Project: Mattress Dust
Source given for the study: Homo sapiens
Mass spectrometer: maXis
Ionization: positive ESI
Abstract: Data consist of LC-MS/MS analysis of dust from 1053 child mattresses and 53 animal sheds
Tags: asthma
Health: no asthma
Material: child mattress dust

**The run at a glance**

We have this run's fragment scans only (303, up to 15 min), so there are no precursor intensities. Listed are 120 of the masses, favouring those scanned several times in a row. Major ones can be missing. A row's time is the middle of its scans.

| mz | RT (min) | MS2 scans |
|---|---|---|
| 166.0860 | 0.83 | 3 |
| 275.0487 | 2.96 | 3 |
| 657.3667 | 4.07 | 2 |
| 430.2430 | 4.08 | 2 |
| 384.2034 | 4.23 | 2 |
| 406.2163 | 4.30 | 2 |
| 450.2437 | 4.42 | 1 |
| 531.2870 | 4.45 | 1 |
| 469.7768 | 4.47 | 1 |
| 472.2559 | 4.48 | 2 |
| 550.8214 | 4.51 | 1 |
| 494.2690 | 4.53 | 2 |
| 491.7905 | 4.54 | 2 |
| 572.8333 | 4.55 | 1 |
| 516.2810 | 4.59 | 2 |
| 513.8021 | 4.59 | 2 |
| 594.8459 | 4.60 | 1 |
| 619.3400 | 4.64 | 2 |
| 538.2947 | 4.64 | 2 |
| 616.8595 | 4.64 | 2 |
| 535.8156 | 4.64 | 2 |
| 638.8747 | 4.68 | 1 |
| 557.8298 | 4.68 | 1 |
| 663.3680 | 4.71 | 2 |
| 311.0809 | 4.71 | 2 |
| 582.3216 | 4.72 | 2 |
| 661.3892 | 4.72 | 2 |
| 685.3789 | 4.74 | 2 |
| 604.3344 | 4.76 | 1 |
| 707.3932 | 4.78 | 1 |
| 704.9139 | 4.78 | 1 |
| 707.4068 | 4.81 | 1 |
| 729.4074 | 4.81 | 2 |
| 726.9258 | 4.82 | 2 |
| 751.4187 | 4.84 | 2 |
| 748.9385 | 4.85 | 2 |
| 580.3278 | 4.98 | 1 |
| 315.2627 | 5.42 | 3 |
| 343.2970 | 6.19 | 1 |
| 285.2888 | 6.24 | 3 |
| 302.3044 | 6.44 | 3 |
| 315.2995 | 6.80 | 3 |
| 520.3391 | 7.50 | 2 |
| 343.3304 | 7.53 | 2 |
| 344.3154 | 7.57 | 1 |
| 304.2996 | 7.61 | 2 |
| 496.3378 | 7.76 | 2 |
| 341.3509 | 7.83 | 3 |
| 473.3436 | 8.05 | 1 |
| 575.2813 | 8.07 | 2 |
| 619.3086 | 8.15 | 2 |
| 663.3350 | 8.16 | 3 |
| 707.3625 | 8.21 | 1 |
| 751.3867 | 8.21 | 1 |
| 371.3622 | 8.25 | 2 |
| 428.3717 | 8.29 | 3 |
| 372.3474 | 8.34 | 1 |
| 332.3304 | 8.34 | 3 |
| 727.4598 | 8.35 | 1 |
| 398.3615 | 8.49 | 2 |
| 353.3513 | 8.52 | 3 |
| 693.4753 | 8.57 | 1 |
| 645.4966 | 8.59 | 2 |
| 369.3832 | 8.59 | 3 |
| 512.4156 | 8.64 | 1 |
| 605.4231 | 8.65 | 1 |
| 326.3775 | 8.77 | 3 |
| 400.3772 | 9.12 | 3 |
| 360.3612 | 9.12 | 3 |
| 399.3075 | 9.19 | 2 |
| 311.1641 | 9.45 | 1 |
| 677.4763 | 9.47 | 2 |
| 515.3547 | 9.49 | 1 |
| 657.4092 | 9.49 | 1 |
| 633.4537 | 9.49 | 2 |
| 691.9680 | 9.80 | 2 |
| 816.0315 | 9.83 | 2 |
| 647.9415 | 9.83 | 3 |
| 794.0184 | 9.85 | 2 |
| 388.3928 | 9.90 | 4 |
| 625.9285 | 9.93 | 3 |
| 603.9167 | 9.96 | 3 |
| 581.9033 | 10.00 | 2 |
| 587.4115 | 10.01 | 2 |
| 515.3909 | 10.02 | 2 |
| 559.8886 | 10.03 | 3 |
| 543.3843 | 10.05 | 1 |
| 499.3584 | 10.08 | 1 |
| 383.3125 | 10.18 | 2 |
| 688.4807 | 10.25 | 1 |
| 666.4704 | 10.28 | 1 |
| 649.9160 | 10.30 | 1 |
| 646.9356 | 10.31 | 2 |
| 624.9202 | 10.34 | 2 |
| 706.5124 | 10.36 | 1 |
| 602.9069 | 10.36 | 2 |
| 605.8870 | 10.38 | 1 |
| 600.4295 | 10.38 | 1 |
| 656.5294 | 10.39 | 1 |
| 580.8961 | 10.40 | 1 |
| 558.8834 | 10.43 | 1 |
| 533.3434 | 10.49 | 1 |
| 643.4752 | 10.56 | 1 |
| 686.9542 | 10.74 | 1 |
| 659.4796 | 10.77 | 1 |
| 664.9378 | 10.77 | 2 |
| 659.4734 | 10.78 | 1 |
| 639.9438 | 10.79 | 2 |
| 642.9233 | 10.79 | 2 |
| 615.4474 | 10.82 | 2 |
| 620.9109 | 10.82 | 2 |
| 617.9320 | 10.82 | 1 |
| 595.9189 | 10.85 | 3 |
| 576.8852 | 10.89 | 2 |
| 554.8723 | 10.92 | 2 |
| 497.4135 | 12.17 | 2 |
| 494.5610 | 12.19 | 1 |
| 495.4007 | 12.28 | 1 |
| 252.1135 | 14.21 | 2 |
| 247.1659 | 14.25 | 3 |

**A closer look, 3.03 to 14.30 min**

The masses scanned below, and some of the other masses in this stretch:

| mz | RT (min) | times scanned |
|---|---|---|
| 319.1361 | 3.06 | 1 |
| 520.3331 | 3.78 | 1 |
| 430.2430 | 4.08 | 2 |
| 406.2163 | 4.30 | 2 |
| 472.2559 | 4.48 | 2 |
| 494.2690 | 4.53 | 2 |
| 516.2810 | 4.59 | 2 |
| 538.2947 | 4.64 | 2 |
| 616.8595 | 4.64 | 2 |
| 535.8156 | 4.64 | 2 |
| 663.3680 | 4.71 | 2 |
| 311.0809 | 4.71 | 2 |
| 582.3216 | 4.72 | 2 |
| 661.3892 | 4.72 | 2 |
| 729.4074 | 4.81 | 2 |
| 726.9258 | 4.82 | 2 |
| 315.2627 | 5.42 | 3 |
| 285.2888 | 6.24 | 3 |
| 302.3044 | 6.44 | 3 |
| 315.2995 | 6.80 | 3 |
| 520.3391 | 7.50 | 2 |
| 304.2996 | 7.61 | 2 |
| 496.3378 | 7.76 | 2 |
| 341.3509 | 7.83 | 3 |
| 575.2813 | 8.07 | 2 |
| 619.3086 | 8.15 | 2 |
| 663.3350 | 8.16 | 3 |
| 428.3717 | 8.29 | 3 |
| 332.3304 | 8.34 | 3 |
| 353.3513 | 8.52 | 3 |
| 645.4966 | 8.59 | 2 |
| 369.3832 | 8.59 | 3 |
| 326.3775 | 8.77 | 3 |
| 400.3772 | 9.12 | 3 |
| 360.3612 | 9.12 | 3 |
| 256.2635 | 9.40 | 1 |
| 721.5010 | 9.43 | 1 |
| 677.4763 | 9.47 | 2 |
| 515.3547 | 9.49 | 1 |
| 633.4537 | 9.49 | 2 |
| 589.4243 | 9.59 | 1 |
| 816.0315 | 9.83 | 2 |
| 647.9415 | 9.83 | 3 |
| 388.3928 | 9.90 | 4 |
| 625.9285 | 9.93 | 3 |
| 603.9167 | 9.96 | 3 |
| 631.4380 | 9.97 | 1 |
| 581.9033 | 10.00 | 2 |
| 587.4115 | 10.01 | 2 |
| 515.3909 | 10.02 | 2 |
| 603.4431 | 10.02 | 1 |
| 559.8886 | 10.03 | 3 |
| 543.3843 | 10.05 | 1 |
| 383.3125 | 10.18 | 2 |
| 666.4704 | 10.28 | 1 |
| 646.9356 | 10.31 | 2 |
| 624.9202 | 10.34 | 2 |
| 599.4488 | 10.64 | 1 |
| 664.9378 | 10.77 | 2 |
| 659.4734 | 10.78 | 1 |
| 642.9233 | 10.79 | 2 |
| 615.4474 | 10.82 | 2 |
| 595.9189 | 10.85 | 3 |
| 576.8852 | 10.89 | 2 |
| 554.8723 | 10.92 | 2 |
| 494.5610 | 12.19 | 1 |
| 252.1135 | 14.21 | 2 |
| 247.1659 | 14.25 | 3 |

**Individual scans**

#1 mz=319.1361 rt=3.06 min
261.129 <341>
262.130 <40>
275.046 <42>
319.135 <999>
Tentative composition C12H24NaO8+.
Fragment ions:
m/z 319.135 C12H24NaO8+ (precursor)
m/z 261.129 C10H22NaO6+ (C2H2O2 lost)

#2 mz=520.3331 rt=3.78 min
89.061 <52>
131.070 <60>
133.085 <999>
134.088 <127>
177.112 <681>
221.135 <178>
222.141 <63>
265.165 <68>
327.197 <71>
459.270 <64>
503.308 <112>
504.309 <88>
[M+NH4]+ of C22H46O12, probably undecaethylene glycol, OCCOCCOCCOCCOCCOCCOCCOCCOCCOCCOCCO. Class: Organooxygen compounds.
Fragment ions:
m/z 503.308 C22H47O12+ (NH3 lost)
m/z 327.197 C14H31O8+ (piece *OCCOCCOCCOCCOCCOCCOCCO)
m/z 265.165 C12H25O6+ (piece *CCOCCOCCOCCOCCOCCO)
m/z 131.070 C6H11O3+
m/z 89.061 C4H9O2+ (piece *CCOCCO)
Candidates for C22H46O12 [M+NH4]+, with the chance of each:
undecaethylene glycol, OCCOCCOCCOCCOCCOCCOCCOCCOCCOCCOCCO, p=0.84
none of these, p=0.16

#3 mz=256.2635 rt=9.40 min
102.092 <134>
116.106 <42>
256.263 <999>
C16H34NO+; most likely C16H33NO as [M+H]+. No structure assigned. This scan alone may not settle the call.
Fragment ions:
m/z 256.263 C16H34NO+ (precursor)
m/z 116.106 C6H14NO+
m/z 102.092 C5H12NO+
Candidates for C16H33NO [M+H]+, with the chance of each:
N-(9-methyldecyl)pentanamide, CCCCC(=O)NCCCCCCCCC(C)C, p=0.30
N-undecylpentanamide, CCCCCCCCCCCNC(=O)CCCC, p=0.16
N,N-dimethyltetradecanamide, CCCCCCCCCCCCCC(=O)N(C)C, p=0.12
N-methylpentadecanamide, CCCCCCCCCCCCCCC(=O)NC, p=0.05
N-(3-methylbutyl)undecanamide, CCCCCCCCCCC(=O)NCCC(C)C, p=0.04
none of these, p=0.33

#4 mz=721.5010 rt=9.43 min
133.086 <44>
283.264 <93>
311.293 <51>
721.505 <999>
Tentative composition C36H74NaO12+. This ion alone may not settle the call.
Fragment ions:
m/z 721.505 C36H74NaO12+ (precursor)
m/z 311.293 C20H39O2+
m/z 283.264 C18H35O2+

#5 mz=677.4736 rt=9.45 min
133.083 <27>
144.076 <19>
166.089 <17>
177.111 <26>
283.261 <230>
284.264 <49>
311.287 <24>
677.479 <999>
C34H70NaO11+; most likely C34H70O11 as [M+Na]+. No structure assigned. This ion alone may not settle the call.
Fragment ions:
m/z 677.479 C34H70NaO11+ (precursor)
m/z 283.261 C18H35O2+

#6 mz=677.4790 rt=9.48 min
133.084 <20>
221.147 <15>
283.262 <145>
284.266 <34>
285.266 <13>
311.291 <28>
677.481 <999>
Tentatively CCCCCCCCCCCCCCOCCOCCOCCOCCOCCOCCOCCOCCOCCOCCO or a related isomer (C34H70O11, [M+Na]+). This ion alone may not settle the call.
Fragment ions:
m/z 677.481 C34H70NaO11+ (precursor)
m/z 311.291 C20H39O2+
m/z 283.262 C18H35O2+

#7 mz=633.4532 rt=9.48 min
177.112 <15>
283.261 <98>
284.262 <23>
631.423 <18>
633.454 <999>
Tentative composition C32H66NaO10+. This ion alone may not settle the call.
Fragment ions:
m/z 633.454 C32H66NaO10+ (precursor)
m/z 283.261 C18H35O2+

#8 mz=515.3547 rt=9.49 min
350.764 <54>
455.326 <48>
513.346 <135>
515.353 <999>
Tentative composition C26H52NaO8+. This scan alone may not settle the call.

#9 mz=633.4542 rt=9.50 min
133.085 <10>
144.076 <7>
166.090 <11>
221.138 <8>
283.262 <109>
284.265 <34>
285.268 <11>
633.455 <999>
Tentative composition C32H66NaO10+. This ion alone may not settle the call.
Fragment ions:
m/z 633.455 C32H66NaO10+ (precursor)
m/z 283.262 C18H35O2+
m/z 221.138 C10H21O5+

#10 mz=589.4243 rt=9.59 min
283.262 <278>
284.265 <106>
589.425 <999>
Tentatively CCCCCCCCCCCCCCOCCOCCOCCOCCOCCOCCOCCOCCO or a related isomer (C30H62O9, [M+Na]+). This scan alone may not settle the call.
Fragment ions:
m/z 589.425 C30H62NaO9+ (precursor)
m/z 283.262 C18H35O2+

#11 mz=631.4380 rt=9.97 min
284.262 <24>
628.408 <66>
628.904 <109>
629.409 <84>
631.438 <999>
Tentative composition C32H64NaO10+.

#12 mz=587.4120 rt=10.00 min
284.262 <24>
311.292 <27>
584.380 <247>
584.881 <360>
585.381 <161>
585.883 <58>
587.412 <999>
The ion is C30H60NaO9+. This ion alone may not settle the call.

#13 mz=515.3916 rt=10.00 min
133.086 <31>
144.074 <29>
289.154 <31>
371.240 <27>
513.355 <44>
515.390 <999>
The ion is C27H56NaO7+. This ion alone may not settle the call.

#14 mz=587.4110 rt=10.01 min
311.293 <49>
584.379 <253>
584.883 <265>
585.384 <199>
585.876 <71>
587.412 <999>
The ion is C30H60NaO9+. This ion alone may not settle the call.

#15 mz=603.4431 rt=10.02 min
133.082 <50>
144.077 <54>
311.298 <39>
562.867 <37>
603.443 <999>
Tentative composition C31H64NaO9+. This scan alone may not settle the call.

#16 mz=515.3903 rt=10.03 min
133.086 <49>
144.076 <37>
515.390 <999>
C27H56NaO7+; most likely C27H56O7 as [M+Na]+. No structure assigned. This ion alone may not settle the call.

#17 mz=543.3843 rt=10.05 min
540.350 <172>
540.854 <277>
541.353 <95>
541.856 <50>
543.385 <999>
The ion is C28H56NaO8+. This ion alone may not settle the call.

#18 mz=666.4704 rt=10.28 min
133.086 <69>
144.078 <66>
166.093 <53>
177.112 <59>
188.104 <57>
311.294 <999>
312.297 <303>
Tentative composition C32H69NNaO11+. This ion alone may not settle the call.
Fragment ions:
m/z 311.294 C20H39O2+

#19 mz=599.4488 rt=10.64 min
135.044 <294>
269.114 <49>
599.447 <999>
Tentatively CCCCCCCCC=CCCCCCCCCOCCOCCOCCOCCOCCOCCOCCO or a related isomer (C32H64O8, [M+Na]+). This ion alone may not settle the call.
Fragment ions:
m/z 599.447 C32H64NaO8+ (precursor)
m/z 135.044 C8H7O2+

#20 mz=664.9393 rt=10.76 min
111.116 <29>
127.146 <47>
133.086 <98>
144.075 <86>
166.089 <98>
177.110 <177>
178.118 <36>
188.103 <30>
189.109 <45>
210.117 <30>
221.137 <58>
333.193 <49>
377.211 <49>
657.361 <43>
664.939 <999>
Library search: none. No confident formula. By mass alone: 144.075 C5H10N3O2+, 111.116 C8H15+.

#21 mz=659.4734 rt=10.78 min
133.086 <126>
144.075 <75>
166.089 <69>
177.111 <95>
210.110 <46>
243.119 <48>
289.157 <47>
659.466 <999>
Tentatively CCCCCCCCCCCCCCCCCC(=O)OCCOCCOCCOCCOCCOCCOCCOCCO or a related isomer (C34H68O10, [M+Na]+). This scan alone may not settle the call.

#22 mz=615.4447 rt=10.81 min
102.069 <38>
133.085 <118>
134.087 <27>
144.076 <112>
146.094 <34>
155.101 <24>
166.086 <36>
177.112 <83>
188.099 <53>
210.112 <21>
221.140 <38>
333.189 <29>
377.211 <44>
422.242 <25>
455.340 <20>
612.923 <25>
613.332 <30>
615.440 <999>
C32H64NaO9+; most likely C32H64O9 as [M+Na]+. No structure assigned. Class: Fatty Acyls. This ion alone may not settle the call.
Fragment ions:
m/z 615.440 C32H64NaO9+ (precursor)
m/z 377.211 C16H34NaO8+

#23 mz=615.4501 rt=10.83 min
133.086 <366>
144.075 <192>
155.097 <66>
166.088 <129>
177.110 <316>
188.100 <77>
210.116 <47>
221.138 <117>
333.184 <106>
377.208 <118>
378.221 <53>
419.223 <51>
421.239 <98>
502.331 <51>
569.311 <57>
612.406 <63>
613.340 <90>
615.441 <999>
C32H64NaO9+; most likely C32H64O9 as [M+Na]+. No structure assigned. This ion alone may not settle the call.
Fragment ions:
m/z 615.441 C32H64NaO9+ (precursor)
m/z 419.223 C18H36NaO9+

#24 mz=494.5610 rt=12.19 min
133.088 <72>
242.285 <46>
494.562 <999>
The ion is C34H72N+. This scan alone may not settle the call.

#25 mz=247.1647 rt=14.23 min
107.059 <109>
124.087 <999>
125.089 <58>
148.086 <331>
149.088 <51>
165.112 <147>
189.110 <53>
Tentative composition C12H19N6+.
Fragment ions:
m/z 165.112 C8H13N4+ (C4H6N2 lost)
m/z 148.086 C8H10N3+ (C4H9N3 lost)
m/z 124.087 C6H10N3+
m/z 107.059 C6H7N2+

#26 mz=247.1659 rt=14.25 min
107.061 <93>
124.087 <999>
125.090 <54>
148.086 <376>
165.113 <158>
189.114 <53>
Tentative composition C12H19N6+.
Fragment ions:
m/z 189.114 C10H13N4+ (C2H6N2 lost)
m/z 165.113 C8H13N4+ (C4H6N2 lost)
m/z 148.086 C8H10N3+ (C4H9N3 lost)
m/z 124.087 C6H10N3+
m/z 107.061 C6H7N2+

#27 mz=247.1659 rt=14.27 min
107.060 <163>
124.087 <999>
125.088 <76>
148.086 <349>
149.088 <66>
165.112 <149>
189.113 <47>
Tentative composition C12H19N6+.
Fragment ions:
m/z 189.113 C10H13N4+ (C2H6N2 lost)
m/z 165.112 C8H13N4+ (C4H6N2 lost)
m/z 148.086 C8H10N3+ (C4H9N3 lost)
m/z 124.087 C6H10N3+
m/z 107.060 C6H7N2+

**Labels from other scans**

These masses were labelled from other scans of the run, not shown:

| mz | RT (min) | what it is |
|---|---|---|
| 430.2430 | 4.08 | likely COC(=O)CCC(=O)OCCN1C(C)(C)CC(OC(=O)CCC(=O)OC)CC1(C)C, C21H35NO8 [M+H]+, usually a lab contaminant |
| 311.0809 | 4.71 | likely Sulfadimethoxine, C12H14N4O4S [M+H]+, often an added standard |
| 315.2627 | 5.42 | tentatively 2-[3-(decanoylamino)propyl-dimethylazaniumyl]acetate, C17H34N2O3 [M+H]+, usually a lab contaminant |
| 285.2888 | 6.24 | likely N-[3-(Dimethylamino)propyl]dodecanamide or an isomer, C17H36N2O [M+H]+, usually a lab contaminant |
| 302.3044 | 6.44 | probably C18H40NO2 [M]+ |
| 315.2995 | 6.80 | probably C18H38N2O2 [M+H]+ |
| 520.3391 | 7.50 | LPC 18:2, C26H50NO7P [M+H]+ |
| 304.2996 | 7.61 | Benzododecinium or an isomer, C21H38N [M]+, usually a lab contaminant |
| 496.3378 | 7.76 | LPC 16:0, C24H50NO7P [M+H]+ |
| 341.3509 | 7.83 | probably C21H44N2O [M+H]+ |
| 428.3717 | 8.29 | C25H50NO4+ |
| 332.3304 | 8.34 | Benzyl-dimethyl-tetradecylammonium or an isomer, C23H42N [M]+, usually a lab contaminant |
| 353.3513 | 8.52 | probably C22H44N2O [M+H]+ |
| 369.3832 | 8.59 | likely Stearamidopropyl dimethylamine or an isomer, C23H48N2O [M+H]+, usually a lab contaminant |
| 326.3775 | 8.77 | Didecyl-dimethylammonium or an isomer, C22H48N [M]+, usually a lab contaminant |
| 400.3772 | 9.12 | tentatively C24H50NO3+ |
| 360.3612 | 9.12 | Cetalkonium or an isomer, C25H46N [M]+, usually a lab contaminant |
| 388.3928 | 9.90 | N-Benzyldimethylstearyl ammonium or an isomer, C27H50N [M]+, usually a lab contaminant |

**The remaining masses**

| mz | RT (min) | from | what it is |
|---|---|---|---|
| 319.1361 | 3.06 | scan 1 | tentatively C12H24NaO8+ |
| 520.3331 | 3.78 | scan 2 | likely undecaethylene glycol, C22H46O12 [M+NH4]+, usually a lab contaminant |
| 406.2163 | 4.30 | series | likely a PEG-type polymer or detergent, in a series with steps of C2H4O |
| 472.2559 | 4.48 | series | likely a PEG-type polymer or detergent, in a series with steps of C2H4O |
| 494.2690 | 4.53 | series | likely a PEG-type polymer or detergent, in a series with steps of C2H4O |
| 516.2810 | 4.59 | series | likely a PEG-type polymer or detergent, in a series with steps of C2H4O |
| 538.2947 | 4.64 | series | likely a PEG-type polymer or detergent, in a series with steps of C2H4O |
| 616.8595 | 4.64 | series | likely a PEG-type polymer or detergent, in a series with steps of C2H4O |
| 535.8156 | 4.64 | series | likely a PEG-type polymer or detergent, in a series with steps of C2H4O |
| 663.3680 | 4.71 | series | likely a PEG-type polymer or detergent, in a series with steps of C2H4O |
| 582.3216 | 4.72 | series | likely a PEG-type polymer or detergent, in a series with steps of C2H4O |
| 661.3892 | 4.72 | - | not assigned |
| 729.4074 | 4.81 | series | likely a PEG-type polymer or detergent, in a series with steps of C2H4O |
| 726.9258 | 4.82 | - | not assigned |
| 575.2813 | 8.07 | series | likely a PEG-type polymer or detergent, in a series with steps of C2H4O |
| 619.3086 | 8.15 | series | likely a PEG-type polymer or detergent, in a series with steps of C2H4O |
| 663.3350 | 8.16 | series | likely a PEG-type polymer or detergent, in a series with steps of C2H4O |
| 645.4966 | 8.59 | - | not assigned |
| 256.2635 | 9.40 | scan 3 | probably C16H33NO [M+H]+ |
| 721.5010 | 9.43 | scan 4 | tentatively C36H74NaO12+, in a PEG-type series, so probably a contaminant |
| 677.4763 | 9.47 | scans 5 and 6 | tentatively CCCCCCCCCCCCCCOCCOCCOCCOCCOCCOCCOCCOCCOCCOCCO or an isomer, C34H70O11 [M+Na]+, usually a lab contaminant |
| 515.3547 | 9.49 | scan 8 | tentatively C26H52NaO8+ |
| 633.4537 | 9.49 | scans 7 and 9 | tentatively C32H66NaO10+, in a PEG-type series, so probably a contaminant |
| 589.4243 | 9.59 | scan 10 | tentatively CCCCCCCCCCCCCCOCCOCCOCCOCCOCCOCCOCCOCCO or an isomer, C30H62O9 [M+Na]+, usually a lab contaminant |
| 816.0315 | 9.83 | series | likely a PEG-type polymer or detergent, in a series with steps of C2H4O |
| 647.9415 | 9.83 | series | likely a PEG-type polymer or detergent, in a series with steps of C2H4O |
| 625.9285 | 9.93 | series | likely a PEG-type polymer or detergent, in a series with steps of C2H4O |
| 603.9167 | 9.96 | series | likely a PEG-type polymer or detergent, in a series with steps of C2H4O |
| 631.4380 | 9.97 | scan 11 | tentatively C32H64NaO10+ |
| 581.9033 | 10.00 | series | likely a PEG-type polymer or detergent, in a series with steps of C2H4O |
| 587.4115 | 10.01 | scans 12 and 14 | probably C30H60NaO9+ |
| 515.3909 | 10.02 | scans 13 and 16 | probably C27H56O7 [M+Na]+ |
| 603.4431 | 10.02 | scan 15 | tentatively C31H64NaO9+ |
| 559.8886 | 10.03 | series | likely a PEG-type polymer or detergent, in a series with steps of C2H4O |
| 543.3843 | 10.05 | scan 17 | probably C28H56NaO8+ |
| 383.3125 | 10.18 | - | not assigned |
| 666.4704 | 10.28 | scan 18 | tentatively C32H69NNaO11+ |
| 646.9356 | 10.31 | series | likely a PEG-type polymer or detergent, in a series with steps of C2H4O |
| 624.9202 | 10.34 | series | likely a PEG-type polymer or detergent, in a series with steps of C2H4O |
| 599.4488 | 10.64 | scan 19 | tentatively CCCCCCCCC=CCCCCCCCCOCCOCCOCCOCCOCCOCCOCCO or an isomer, C32H64O8 [M+Na]+, usually a lab contaminant |
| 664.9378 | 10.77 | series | likely a PEG-type polymer or detergent, in a series with steps of C2H4O |
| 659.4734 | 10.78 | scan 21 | tentatively CCCCCCCCCCCCCCCCCC(=O)OCCOCCOCCOCCOCCOCCOCCOCCO or an isomer, C34H68O10 [M+Na]+, usually a lab contaminant |
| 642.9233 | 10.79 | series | likely a PEG-type polymer or detergent, in a series with steps of C2H4O |
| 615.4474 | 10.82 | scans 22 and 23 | probably C32H64O9 [M+Na]+ |
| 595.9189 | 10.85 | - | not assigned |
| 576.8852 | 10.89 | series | likely a PEG-type polymer or detergent, in a series with steps of C2H4O |
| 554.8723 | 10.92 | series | likely a PEG-type polymer or detergent, in a series with steps of C2H4O |
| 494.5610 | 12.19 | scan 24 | probably C34H72N+ |
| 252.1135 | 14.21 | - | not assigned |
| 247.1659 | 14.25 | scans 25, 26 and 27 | tentatively C12H19N6+ |